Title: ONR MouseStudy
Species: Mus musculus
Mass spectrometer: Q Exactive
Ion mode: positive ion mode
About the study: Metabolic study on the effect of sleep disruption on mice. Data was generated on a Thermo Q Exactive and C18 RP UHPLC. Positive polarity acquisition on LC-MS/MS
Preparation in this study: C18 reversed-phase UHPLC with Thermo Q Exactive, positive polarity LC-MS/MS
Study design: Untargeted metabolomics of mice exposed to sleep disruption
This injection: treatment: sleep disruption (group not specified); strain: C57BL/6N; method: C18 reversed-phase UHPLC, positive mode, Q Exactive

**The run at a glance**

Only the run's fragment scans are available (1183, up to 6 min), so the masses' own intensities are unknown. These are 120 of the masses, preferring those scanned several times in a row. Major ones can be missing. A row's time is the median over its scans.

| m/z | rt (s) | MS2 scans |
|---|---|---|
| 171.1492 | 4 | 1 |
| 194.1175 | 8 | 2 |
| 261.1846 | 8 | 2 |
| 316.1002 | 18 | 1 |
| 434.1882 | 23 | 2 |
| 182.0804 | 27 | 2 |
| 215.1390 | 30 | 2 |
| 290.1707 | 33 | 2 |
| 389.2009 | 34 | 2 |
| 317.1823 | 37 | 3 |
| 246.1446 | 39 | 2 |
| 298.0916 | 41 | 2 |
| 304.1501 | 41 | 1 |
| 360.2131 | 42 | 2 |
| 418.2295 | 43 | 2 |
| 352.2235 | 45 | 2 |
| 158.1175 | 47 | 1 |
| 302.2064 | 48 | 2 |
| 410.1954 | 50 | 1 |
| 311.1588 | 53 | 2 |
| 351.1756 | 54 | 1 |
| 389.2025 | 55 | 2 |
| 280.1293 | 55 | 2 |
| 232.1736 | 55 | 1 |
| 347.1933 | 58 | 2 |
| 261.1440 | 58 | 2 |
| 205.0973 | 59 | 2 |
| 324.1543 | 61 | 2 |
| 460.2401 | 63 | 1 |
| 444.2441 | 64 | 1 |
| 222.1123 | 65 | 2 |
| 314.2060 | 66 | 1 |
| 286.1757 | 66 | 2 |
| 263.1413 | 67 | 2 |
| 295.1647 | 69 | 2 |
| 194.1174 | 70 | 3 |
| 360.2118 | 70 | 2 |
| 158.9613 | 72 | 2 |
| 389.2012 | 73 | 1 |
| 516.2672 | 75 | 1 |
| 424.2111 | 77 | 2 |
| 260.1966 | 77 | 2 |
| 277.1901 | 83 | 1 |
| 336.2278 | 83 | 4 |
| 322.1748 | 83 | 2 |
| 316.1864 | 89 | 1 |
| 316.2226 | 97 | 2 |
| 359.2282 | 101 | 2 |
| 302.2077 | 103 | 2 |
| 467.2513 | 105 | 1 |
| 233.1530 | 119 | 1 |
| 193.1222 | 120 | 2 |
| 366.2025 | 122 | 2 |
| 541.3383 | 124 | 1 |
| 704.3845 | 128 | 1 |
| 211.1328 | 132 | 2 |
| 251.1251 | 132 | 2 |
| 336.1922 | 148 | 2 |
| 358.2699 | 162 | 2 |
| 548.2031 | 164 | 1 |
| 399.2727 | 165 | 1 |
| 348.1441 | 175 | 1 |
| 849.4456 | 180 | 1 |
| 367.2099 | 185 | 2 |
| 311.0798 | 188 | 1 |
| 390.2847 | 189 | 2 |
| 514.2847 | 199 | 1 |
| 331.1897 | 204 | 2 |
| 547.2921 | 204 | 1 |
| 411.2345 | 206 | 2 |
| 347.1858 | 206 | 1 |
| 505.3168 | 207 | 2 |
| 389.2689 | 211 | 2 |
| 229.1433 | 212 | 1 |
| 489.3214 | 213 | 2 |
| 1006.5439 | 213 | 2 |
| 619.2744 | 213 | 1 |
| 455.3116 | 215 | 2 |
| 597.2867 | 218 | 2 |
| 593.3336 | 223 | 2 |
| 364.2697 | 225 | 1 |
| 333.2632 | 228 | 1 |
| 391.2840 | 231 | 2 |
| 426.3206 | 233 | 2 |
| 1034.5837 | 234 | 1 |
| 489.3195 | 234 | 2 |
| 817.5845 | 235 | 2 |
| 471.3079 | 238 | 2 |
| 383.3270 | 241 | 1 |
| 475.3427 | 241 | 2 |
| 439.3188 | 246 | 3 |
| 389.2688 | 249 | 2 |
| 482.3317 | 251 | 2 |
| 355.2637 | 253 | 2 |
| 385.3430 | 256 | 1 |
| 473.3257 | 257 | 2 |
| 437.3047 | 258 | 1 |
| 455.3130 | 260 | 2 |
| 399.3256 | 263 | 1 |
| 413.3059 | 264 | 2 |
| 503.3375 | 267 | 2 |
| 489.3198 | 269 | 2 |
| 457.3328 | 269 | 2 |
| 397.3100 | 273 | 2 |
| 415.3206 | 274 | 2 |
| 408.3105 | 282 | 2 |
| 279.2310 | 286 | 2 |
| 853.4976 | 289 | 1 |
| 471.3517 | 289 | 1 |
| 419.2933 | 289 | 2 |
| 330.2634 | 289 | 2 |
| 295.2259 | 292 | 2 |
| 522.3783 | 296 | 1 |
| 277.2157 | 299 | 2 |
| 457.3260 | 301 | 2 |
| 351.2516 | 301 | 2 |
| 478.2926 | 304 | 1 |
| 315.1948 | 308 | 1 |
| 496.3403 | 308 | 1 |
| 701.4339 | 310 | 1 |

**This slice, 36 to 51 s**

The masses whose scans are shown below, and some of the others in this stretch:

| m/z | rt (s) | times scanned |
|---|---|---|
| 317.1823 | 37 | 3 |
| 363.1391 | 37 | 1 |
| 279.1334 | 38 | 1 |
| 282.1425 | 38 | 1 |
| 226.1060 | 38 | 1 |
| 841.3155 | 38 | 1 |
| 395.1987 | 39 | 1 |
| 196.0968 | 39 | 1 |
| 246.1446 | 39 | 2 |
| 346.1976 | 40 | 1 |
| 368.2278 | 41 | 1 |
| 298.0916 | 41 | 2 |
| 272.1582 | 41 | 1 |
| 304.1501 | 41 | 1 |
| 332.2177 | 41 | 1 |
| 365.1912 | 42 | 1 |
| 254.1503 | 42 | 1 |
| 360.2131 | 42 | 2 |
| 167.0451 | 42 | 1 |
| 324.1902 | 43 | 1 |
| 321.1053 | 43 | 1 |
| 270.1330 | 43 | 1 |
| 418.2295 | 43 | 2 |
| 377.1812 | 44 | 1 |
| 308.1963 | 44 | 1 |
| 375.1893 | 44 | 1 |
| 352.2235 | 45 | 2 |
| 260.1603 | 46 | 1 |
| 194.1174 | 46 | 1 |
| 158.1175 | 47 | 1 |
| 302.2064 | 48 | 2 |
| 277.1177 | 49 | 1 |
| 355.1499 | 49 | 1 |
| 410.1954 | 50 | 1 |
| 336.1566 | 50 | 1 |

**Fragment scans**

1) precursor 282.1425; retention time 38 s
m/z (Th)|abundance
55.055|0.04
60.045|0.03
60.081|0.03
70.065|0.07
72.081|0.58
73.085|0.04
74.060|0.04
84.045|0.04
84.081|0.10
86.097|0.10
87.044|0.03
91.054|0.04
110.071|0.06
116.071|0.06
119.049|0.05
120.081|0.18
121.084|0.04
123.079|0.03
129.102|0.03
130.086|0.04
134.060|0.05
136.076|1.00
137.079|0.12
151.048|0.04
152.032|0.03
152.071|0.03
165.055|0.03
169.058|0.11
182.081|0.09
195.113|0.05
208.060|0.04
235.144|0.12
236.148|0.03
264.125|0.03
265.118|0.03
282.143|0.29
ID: Ion formula probably C13H20N3O4+. A better scan would help confirm this. Confidence 0.77.
Peak assignments:
282.143 = precursor
208.060 = C10H10NO4+ (loss of C3H10N2)
195.113 = C10H15N2O2+ (loss of C3H5NO2)
182.081 = C9H12NO3+
136.076 = C8H10NO+
134.060 = C8H8NO+
130.086 = C6H12NO2+
120.081 = C8H10N+
119.049 = C8H7O+
116.071 = C5H10NO2+
110.071 = C5H8N3+
86.097 = C5H12N+
84.081 = C5H10N+
74.060 = C3H8NO+
72.081 = C4H10N+
70.065 = C4H8N+

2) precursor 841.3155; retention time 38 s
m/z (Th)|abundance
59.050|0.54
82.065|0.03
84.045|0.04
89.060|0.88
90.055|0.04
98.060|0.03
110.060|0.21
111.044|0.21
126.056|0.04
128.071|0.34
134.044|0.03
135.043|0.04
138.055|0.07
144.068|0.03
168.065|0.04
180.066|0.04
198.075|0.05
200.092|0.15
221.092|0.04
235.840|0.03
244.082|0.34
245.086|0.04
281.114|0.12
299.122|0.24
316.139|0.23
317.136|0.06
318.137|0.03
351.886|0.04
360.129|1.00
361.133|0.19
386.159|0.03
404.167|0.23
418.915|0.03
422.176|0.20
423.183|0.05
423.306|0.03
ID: Fragments with one fitting formula: 89.060 C4H9O2+, 59.050 C3H7O+. Often a marker: 89.060 (polyethylene glycol unit); isomers are possible. Formula: undetermined. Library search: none.

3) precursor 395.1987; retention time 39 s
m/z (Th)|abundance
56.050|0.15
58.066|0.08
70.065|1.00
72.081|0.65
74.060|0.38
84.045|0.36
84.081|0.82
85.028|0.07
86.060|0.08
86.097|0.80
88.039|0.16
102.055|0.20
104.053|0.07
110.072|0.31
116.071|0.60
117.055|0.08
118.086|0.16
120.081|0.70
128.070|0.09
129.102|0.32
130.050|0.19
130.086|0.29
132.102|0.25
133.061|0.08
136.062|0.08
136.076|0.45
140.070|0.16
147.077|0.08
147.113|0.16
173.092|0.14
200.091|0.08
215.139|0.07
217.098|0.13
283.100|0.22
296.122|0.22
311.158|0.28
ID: Fragments with one fitting formula: 130.050 C5H8NO3+, 120.081 C8H10N+, 118.086 C5H12NO2+, 117.055 C5H9O3+, 116.071 C5H10NO2+, 102.055 C4H8NO2+, 88.039 C3H6NO2+, 86.097 C5H12N+, 86.060 C4H8NO+, 85.028 C4H5O2+, 84.081 C5H10N+, 84.045 C4H6NO+, 74.060 C3H8NO+, 72.081 C4H10N+, 70.065 C4H8N+, 58.066 C3H8N+, 56.050 C3H6N+. Often a marker: 120.081 (phenylalanine immonium), 86.097 (leucine or isoleucine immonium), 84.081 (lysine or pipecolate immonium); isomers are possible. Candidate ion formulas, none certain: C20H31N2O4S+ 0.18. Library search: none.

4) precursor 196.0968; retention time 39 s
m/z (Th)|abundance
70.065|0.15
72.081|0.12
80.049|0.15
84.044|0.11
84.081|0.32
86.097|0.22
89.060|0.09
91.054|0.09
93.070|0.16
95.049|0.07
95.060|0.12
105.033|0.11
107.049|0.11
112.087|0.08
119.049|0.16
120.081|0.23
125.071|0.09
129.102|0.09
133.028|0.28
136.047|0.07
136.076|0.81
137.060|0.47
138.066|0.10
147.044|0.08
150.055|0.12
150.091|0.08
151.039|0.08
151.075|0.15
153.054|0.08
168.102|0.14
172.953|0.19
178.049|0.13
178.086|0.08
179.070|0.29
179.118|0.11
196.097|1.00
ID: Ion formula probably C10H14NO3+. Confidence 0.74.
Peak assignments:
196.097 = precursor
179.070 = C10H11O3+ (loss of NH3)
178.086 = C10H12NO2+ (loss of H2O)
168.102 = C9H14NO2+ (loss of CO)
153.054 = C8H9O3+ (loss of C2H5N)
151.075 = C9H11O2+ (loss of CH3NO)
151.039 = C8H7O3+ (loss of C2H7N)
150.091 = C9H12NO+ (loss of CH2O2)
150.055 = C8H8NO2+ (loss of C2H6O)
147.044 = C9H7O2+
137.060 = C8H9O2+ (loss of C2H5NO)
136.076 = C8H10NO+ (loss of C2H4O2)
133.028 = C8H5O2+
120.081 = C8H10N+ (loss of C2H4O3)
119.049 = C8H7O+ (loss of C2H7NO2)
107.049 = C7H7O+ (loss of C3H7NO2)
105.033 = C7H5O+ (loss of C3H9NO2)
95.049 = C6H7O+
93.070 = C7H9+
91.054 = C7H7+
89.060 = C4H9O2+
84.081 = C5H10N+
84.044 = C4H6NO+
80.049 = C5H6N+
72.081 = C4H10N+
70.065 = C4H8N+
Possible structures for C10H13NO3 [M+H]+ (probability):
0.43 Tyrosine methyl ester, COC(=O)C(N)Cc1ccc(O)cc1
0.57 none of these

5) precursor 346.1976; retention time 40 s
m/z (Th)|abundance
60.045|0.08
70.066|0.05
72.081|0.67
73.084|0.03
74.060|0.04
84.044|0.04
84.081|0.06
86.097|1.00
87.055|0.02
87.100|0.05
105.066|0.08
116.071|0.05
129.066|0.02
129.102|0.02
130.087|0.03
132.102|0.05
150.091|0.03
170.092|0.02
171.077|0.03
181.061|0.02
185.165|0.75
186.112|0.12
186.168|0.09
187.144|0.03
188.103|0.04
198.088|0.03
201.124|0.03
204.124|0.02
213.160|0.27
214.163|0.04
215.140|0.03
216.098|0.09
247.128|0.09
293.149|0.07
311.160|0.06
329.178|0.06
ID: Likely formula C15H27N3O6 ([M+H]+, ion C15H28N3O6+). Confidence 0.99. Likely class: Polypeptides.
Peak assignments:
311.160 = C15H23N2O5+ (loss of H2O + NH3)
293.149 = C15H21N2O4+ (loss of 2 H2O + NH3)
247.128 = C10H19N2O5+ (loss of C5H9NO)
216.098 = C8H14N3O4+
213.160 = C11H21N2O2+
186.112 = C9H16NO3+
185.165 = C10H21N2O+
132.102 = C6H14NO2+
116.071 = C5H10NO2+
105.066 = C3H9N2O2+
86.097 = C5H12N+
84.081 = C5H10N+
84.044 = C4H6NO+
72.081 = C4H10N+
70.066 = C4H8N+
60.045 = C2H6NO+
Possible structures for C15H27N3O6 [M+H]+ (probability):
0.11 Val-Leu-Asp, CC(C)CC(NC(=O)C(N)C(C)C)C(=O)NC(CC(=O)O)C(=O)O
0.05 Val-Ile-Asp, CCC(C)C(NC(=O)C(N)C(C)C)C(=O)NC(CC(=O)O)C(=O)O
0.03 Leu-Val-Asp, CC(C)CC(N)C(=O)NC(C(=O)NC(CC(=O)O)C(=O)O)C(C)C
0.81 none of these

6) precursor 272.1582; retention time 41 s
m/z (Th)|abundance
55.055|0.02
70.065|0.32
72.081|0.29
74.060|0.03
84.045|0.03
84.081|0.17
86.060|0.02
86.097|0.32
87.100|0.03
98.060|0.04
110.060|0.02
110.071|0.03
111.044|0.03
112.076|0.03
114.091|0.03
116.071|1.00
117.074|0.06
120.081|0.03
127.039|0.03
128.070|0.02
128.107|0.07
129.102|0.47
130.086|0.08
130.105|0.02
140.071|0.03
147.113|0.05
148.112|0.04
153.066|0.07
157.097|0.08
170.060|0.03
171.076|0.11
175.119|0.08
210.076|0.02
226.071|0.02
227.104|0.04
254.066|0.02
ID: Likely formula C12H21N3O4 ([M+H]+, ion C12H22N3O4+). Confidence 0.97. Likely class: Carboxylic acids and derivatives.
Peak assignments:
227.104 = C10H15N2O4+ (loss of C2H7N)
171.076 = C7H11N2O3+
157.097 = C7H13N2O2+
153.066 = C7H9N2O2+
147.113 = C6H15N2O2+
130.086 = C6H12NO2+
129.102 = C6H13N2O+
128.107 = C7H14NO+
116.071 = C5H10NO2+
98.060 = C5H8NO+
86.097 = C5H12N+
84.081 = C5H10N+
72.081 = C4H10N+
70.065 = C4H8N+
Possible structures for C12H21N3O4 [M+H]+ (probability):
0.13 Gly-Val-Pro, CC(C)C(NC(=O)CN)C(=O)N1CCCC1C(=O)O
0.04 CCC(C)C(NC(N)=O)C(=O)N1CCCC1C(=O)O (in silico)
0.83 none of these

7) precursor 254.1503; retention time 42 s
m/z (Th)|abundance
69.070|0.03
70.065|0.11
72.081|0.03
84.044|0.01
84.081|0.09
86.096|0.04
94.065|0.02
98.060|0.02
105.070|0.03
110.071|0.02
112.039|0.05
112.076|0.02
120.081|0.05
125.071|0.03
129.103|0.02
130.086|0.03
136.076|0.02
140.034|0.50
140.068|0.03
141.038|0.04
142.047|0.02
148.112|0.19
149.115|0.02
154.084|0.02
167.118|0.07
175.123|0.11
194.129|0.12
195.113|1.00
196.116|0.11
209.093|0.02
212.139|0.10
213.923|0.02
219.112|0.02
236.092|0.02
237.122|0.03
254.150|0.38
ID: Ion formula probably C12H20N3O3+. Confidence 0.52.
Peak assignments:
254.150 = precursor
212.139 = C10H18N3O2+ (loss of C2H2O)
195.113 = C10H15N2O2+ (loss of C2H5NO)
194.129 = C10H16N3O+ (loss of C2H4O2)
175.123 = C11H15N2+ (loss of CH5NO3)
167.118 = C9H15N2O+ (loss of C3H5NO2)
148.112 = C10H14N+
140.034 = C6H6NO3+
120.081 = C8H10N+
112.039 = C5H6NO2+
86.096 = C5H12N+
84.081 = C5H10N+
70.065 = C4H8N+

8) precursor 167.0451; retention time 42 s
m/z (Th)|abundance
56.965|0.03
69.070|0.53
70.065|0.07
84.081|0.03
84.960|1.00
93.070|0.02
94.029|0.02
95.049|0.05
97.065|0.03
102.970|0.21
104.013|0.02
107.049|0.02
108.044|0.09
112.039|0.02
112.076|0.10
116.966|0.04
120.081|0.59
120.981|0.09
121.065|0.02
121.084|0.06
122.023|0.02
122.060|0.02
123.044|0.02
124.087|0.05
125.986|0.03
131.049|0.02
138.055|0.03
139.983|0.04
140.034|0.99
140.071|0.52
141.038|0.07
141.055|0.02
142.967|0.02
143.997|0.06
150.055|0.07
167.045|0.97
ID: Likely formula C7H6N2O3 ([M+H]+, ion C7H7N2O3+). Some main peaks are unassigned, so the spectrum may be mixed.

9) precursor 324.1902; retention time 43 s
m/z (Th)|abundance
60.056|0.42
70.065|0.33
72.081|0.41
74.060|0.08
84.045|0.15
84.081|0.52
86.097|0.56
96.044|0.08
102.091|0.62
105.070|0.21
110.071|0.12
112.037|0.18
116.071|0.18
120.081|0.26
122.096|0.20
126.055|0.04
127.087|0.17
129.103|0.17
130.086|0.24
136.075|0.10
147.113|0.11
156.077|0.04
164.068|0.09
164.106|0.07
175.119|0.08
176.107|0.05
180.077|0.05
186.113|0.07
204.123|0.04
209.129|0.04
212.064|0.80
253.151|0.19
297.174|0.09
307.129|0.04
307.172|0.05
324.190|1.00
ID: Ion formula probably C14H27N3NaO4+. Confidence 0.57.
Peak assignments:
324.190 = precursor
253.151 = C11H22N2NaO3+ (loss of C3H5NO)
212.064 = C6H11N3NaO4+
209.129 = C11H17N2O2+
204.123 = C9H18NO4+
186.113 = C9H16NO3+
176.107 = C11H14NO+
164.106 = C10H14NO+
164.068 = C7H11NNaO2+
156.077 = C6H10N3O2+
147.113 = C6H15N2O2+
136.075 = C8H10NO+
130.086 = C6H12NO2+
129.103 = C6H13N2O+
127.087 = C6H11N2O+
126.055 = C6H8NO2+
122.096 = C8H12N+
120.081 = C8H10N+
116.071 = C5H10NO2+
112.037 = C3H7NNaO2+
110.071 = C5H8N3+
105.070 = C8H9+
102.091 = C5H12NO+
96.044 = C5H6NO+
86.097 = C5H12N+
84.081 = C5H10N+
84.045 = C4H6NO+
74.060 = C3H8NO+
72.081 = C4H10N+
70.065 = C4H8N+

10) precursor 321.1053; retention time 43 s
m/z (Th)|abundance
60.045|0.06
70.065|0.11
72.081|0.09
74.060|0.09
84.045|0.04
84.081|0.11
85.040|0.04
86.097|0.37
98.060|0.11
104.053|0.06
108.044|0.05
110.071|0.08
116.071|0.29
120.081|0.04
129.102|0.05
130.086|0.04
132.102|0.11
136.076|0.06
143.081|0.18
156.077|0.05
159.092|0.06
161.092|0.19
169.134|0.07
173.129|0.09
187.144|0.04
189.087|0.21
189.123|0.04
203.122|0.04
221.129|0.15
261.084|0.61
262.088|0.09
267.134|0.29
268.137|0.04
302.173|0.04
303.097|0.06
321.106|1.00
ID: Ion formula probably C13H18N2NaO6+. This ion alone may not settle the call. Confidence 0.55.
Peak assignments:
321.106 = precursor
303.097 = C13H16N2NaO5+ (loss of H2O)
261.084 = C11H14N2NaO4+ (loss of C2H4O2)
189.087 = C7H13N2O4+
169.134 = C9H17N2O+
161.092 = C6H13N2O3+
159.092 = C10H11N2+
143.081 = C6H11N2O2+
136.076 = C8H10NO+
132.102 = C6H14NO2+
130.086 = C6H12NO2+
129.102 = C6H13N2O+
120.081 = C8H10N+
116.071 = C5H10NO2+
108.044 = C6H6NO+
98.060 = C5H8NO+
86.097 = C5H12N+
85.040 = C3H5N2O+
84.081 = C5H10N+
84.045 = C4H6NO+
74.060 = C3H8NO+
72.081 = C4H10N+
70.065 = C4H8N+
60.045 = C2H6NO+

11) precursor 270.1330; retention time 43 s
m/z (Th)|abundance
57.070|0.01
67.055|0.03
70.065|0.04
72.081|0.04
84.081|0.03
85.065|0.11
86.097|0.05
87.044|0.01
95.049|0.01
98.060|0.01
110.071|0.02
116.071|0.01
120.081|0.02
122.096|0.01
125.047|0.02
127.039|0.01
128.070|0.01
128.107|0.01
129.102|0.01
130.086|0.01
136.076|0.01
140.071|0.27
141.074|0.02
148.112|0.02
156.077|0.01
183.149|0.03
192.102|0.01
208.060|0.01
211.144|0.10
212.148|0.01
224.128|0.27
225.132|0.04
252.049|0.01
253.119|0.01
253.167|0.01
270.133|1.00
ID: Ion formula probably C13H20NO5+. This ion alone may not settle the call. Confidence 0.90.
Peak assignments:
270.133 = precursor
224.128 = C12H18NO3+ (loss of CH2O2)
148.112 = C10H14N+
140.071 = C7H10NO2+
120.081 = C8H10N+
116.071 = C5H10NO2+
86.097 = C5H12N+
85.065 = C5H9O+
84.081 = C5H10N+
72.081 = C4H10N+
70.065 = C4H8N+
67.055 = C5H7+

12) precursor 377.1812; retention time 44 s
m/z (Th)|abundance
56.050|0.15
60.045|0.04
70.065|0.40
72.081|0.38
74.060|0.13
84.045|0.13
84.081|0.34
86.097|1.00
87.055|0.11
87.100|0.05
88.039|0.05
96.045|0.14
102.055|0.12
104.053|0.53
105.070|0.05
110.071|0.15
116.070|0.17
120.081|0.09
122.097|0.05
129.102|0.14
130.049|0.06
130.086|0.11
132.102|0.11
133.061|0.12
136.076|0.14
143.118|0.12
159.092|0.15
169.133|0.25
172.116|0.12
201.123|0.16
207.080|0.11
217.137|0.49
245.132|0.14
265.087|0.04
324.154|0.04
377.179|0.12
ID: Ion formula probably C18H25N4O5+. This spectrum alone may not be enough to confirm it. Confidence 0.54.
Peak assignments:
377.179 = precursor
324.154 = C15H22N3O5+ (loss of C3H3N)
207.080 = C15H11O+
201.123 = C9H17N2O3+
169.133 = C9H17N2O+
159.092 = C10H11N2+
143.118 = C7H15N2O+
136.076 = C8H10NO+
133.061 = C4H9N2O3+
132.102 = C6H14NO2+
130.086 = C6H12NO2+
130.049 = C5H8NO3+
129.102 = C6H13N2O+
122.097 = C8H12N+
120.081 = C8H10N+
116.070 = C5H10NO2+
110.071 = C5H8N3+
105.070 = C8H9+
102.055 = C4H8NO2+
96.045 = C5H6NO+
88.039 = C3H6NO2+
87.055 = C3H7N2O+
86.097 = C5H12N+
84.081 = C5H10N+
84.045 = C4H6NO+
74.060 = C3H8NO+
72.081 = C4H10N+
70.065 = C4H8N+
60.045 = C2H6NO+
56.050 = C3H6N+
Possible structures for C18H24N4O5 [M+H]+ (probability):
0.30 Asn-Pro-Phe, NC(=O)CC(N)C(=O)N1CCCC1C(=O)NC(Cc1ccccc1)C(=O)O
0.70 none of these

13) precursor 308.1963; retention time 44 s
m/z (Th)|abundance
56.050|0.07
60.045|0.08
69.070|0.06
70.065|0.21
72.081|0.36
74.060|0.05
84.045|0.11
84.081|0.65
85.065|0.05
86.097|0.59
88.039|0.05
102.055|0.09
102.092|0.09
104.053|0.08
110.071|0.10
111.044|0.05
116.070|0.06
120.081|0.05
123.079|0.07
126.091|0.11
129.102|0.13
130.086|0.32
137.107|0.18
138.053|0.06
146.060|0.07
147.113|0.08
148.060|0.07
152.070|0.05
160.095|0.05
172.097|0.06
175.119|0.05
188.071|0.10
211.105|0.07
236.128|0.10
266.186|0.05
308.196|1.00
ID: Ion formula probably C16H26N3O3+. A better scan would help confirm this. Confidence 0.78.
Peak assignments:
308.196 = precursor
266.186 = C14H24N3O2+ (loss of C2H2O)
236.128 = C13H18NO3+ (loss of C3H8N2)
172.097 = C8H14NO3+
152.070 = C8H10NO2+
147.113 = C6H15N2O2+
146.060 = C9H8NO+
137.107 = C8H13N2+
130.086 = C6H12NO2+
129.102 = C6H13N2O+
126.091 = C7H12NO+
123.079 = C6H9N3+•
120.081 = C8H10N+
116.070 = C5H10NO2+
111.044 = C6H7O2+
110.071 = C5H8N3+
102.092 = C5H12NO+
102.055 = C4H8NO2+
88.039 = C3H6NO2+
86.097 = C5H12N+
85.065 = C5H9O+
84.081 = C5H10N+
84.045 = C4H6NO+
74.060 = C3H8NO+
72.081 = C4H10N+
70.065 = C4H8N+
69.070 = C5H9+
60.045 = C2H6NO+
56.050 = C3H6N+

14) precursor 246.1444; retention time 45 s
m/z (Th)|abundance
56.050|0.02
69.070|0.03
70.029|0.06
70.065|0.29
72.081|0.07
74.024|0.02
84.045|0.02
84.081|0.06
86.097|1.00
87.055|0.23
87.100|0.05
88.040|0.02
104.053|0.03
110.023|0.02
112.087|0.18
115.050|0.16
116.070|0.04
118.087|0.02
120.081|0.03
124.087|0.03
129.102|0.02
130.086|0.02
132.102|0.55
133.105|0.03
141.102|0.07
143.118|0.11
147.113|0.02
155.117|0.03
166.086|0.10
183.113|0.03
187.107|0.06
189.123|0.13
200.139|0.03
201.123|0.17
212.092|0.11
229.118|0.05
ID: Level 3: related to the [M+H]+ ion of aspartylleucine, CC(C)CC(NC(=O)C(N)CC(=O)O)C(=O)O, with +HN -O (-0.9840 Da). So [M+H]+ of C10H19N3O4. Most simply O replaced by NH (such as acid to amide), position undetermined. The formula is firmer than the structure.
Peak assignments:
229.118 = C10H17N2O4+ (loss of NH3)
201.123 = C9H17N2O3+ (loss of CH3NO)
200.139 = C9H18N3O2+ (loss of CH2O2)
189.123 = C8H17N2O3+ (loss of C2H3NO)
187.107 = C8H15N2O3+ (loss of C2H5NO)
183.113 = C9H15N2O2+ (loss of CH5NO2)
166.086 = C9H12NO2+
155.117 = C8H15N2O+ (loss of C2H5NO3)
143.118 = C7H15N2O+
141.102 = C7H13N2O+
132.102 = C6H14NO2+
129.102 = C6H13N2O+
120.081 = C8H10N+
116.070 = C5H10NO2+
115.050 = C4H7N2O2+
110.023 = C5H4NO2+
88.040 = C3H6NO2+
87.055 = C3H7N2O+
86.097 = C5H12N+
84.081 = C5H10N+
84.045 = C4H6NO+
72.081 = C4H10N+
70.065 = C4H8N+
70.029 = C3H4NO+
69.070 = C5H9+
56.050 = C3H6N+

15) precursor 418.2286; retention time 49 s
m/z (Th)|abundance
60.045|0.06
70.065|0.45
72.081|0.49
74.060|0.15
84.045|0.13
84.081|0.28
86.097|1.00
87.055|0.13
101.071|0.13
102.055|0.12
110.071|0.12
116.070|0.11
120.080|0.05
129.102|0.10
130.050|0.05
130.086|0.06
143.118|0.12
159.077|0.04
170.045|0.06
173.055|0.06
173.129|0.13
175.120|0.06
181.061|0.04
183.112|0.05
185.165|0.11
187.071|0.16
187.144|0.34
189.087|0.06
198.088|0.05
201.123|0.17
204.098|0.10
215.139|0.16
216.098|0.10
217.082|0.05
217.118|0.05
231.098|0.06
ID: Likely formula C17H31N5O7 ([M+H]+, ion C17H32N5O7+). A better scan would help confirm this. Confidence 0.86.
Peak assignments:
231.098 = C9H15N2O5+
217.118 = C9H17N2O4+
217.082 = C8H13N2O5+
216.098 = C8H14N3O4+
215.139 = C10H19N2O3+
204.098 = C7H14N3O4+
201.123 = C9H17N2O3+
198.088 = C8H12N3O3+
189.087 = C7H13N2O4+
187.144 = C9H19N2O2+
187.071 = C7H11N2O4+
185.165 = C10H21N2O+
183.112 = C9H15N2O2+
181.061 = C8H9N2O3+
175.120 = C6H15N4O2+
173.129 = C8H17N2O2+
173.055 = C6H9N2O4+
170.045 = C7H8NO4+
159.077 = C6H11N2O3+
143.118 = C7H15N2O+
130.086 = C6H12NO2+
130.050 = C5H8NO3+
129.102 = C6H13N2O+
120.080 = C8H10N+
116.070 = C5H10NO2+
110.071 = C5H8N3+
102.055 = C4H8NO2+
101.071 = C4H9N2O+
87.055 = C3H7N2O+
86.097 = C5H12N+
84.081 = C5H10N+
84.045 = C4H6NO+
74.060 = C3H8NO+
72.081 = C4H10N+
70.065 = C4H8N+
60.045 = C2H6NO+
Possible structures for C17H31N5O7 [M+H]+ (probability):
0.08 CC(C)CC(NC(=O)C(N)C(C)O)C(=O)NC(CC(N)=O)C(=O)NC(C)C(=O)O (in silico)
0.03 CCC(C)C(NC(=O)C(N)C(C)O)C(=O)NC(CC(N)=O)C(=O)NC(C)C(=O)O (in silico)
0.89 none of these

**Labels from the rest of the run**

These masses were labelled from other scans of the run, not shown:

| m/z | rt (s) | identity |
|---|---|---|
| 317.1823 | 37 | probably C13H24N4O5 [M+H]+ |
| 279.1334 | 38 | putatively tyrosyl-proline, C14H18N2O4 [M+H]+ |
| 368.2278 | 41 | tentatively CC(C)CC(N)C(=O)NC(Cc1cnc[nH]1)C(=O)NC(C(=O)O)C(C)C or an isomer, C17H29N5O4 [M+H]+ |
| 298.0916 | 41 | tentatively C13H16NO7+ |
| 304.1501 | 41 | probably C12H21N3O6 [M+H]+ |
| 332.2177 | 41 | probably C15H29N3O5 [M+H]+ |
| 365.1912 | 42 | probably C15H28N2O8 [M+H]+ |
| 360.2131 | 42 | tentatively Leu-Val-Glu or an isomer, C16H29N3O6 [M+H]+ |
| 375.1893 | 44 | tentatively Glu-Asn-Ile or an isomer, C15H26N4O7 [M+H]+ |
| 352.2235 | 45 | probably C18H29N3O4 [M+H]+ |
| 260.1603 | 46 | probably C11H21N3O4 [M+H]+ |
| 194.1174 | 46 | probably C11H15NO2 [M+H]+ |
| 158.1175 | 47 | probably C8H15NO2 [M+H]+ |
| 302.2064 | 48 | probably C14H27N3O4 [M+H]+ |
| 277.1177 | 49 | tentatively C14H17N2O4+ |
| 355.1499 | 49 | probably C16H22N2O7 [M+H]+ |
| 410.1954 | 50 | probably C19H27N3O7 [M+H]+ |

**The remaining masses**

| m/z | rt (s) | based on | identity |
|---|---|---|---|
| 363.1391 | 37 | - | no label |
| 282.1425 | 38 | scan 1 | tentatively C13H20N3O4+ |
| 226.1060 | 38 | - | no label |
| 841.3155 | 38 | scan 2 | no label |
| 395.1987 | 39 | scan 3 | no label |
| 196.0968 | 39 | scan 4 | tentatively C10H14NO3+ |
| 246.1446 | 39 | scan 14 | probably C10H19N3O4 [M+H]+ |
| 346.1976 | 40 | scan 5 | probably C15H27N3O6 [M+H]+ |
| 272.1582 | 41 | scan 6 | probably C12H21N3O4 [M+H]+ |
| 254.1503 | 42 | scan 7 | tentatively C12H20N3O3+ |
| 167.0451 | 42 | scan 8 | probably C7H6N2O3 [M+H]+ (the spectrum may be mixed) |
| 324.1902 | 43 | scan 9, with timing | probably [M+Na]+ of the molecule that gives 302.2064 (C14H27N3O4) |
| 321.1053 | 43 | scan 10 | tentatively C13H18N2NaO6+ |
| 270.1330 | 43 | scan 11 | tentatively C13H20NO5+ |
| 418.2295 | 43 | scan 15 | probably C17H31N5O7 [M+H]+ |
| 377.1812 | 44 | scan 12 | tentatively C18H25N4O5+ |
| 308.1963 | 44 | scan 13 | tentatively C16H26N3O3+ |
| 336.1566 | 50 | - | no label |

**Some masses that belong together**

- At 48 s, 2 masses probably come from one molecule, C14H27N3O4: 302.2064 [M+H]+ and 324.1902 [M+Na]+.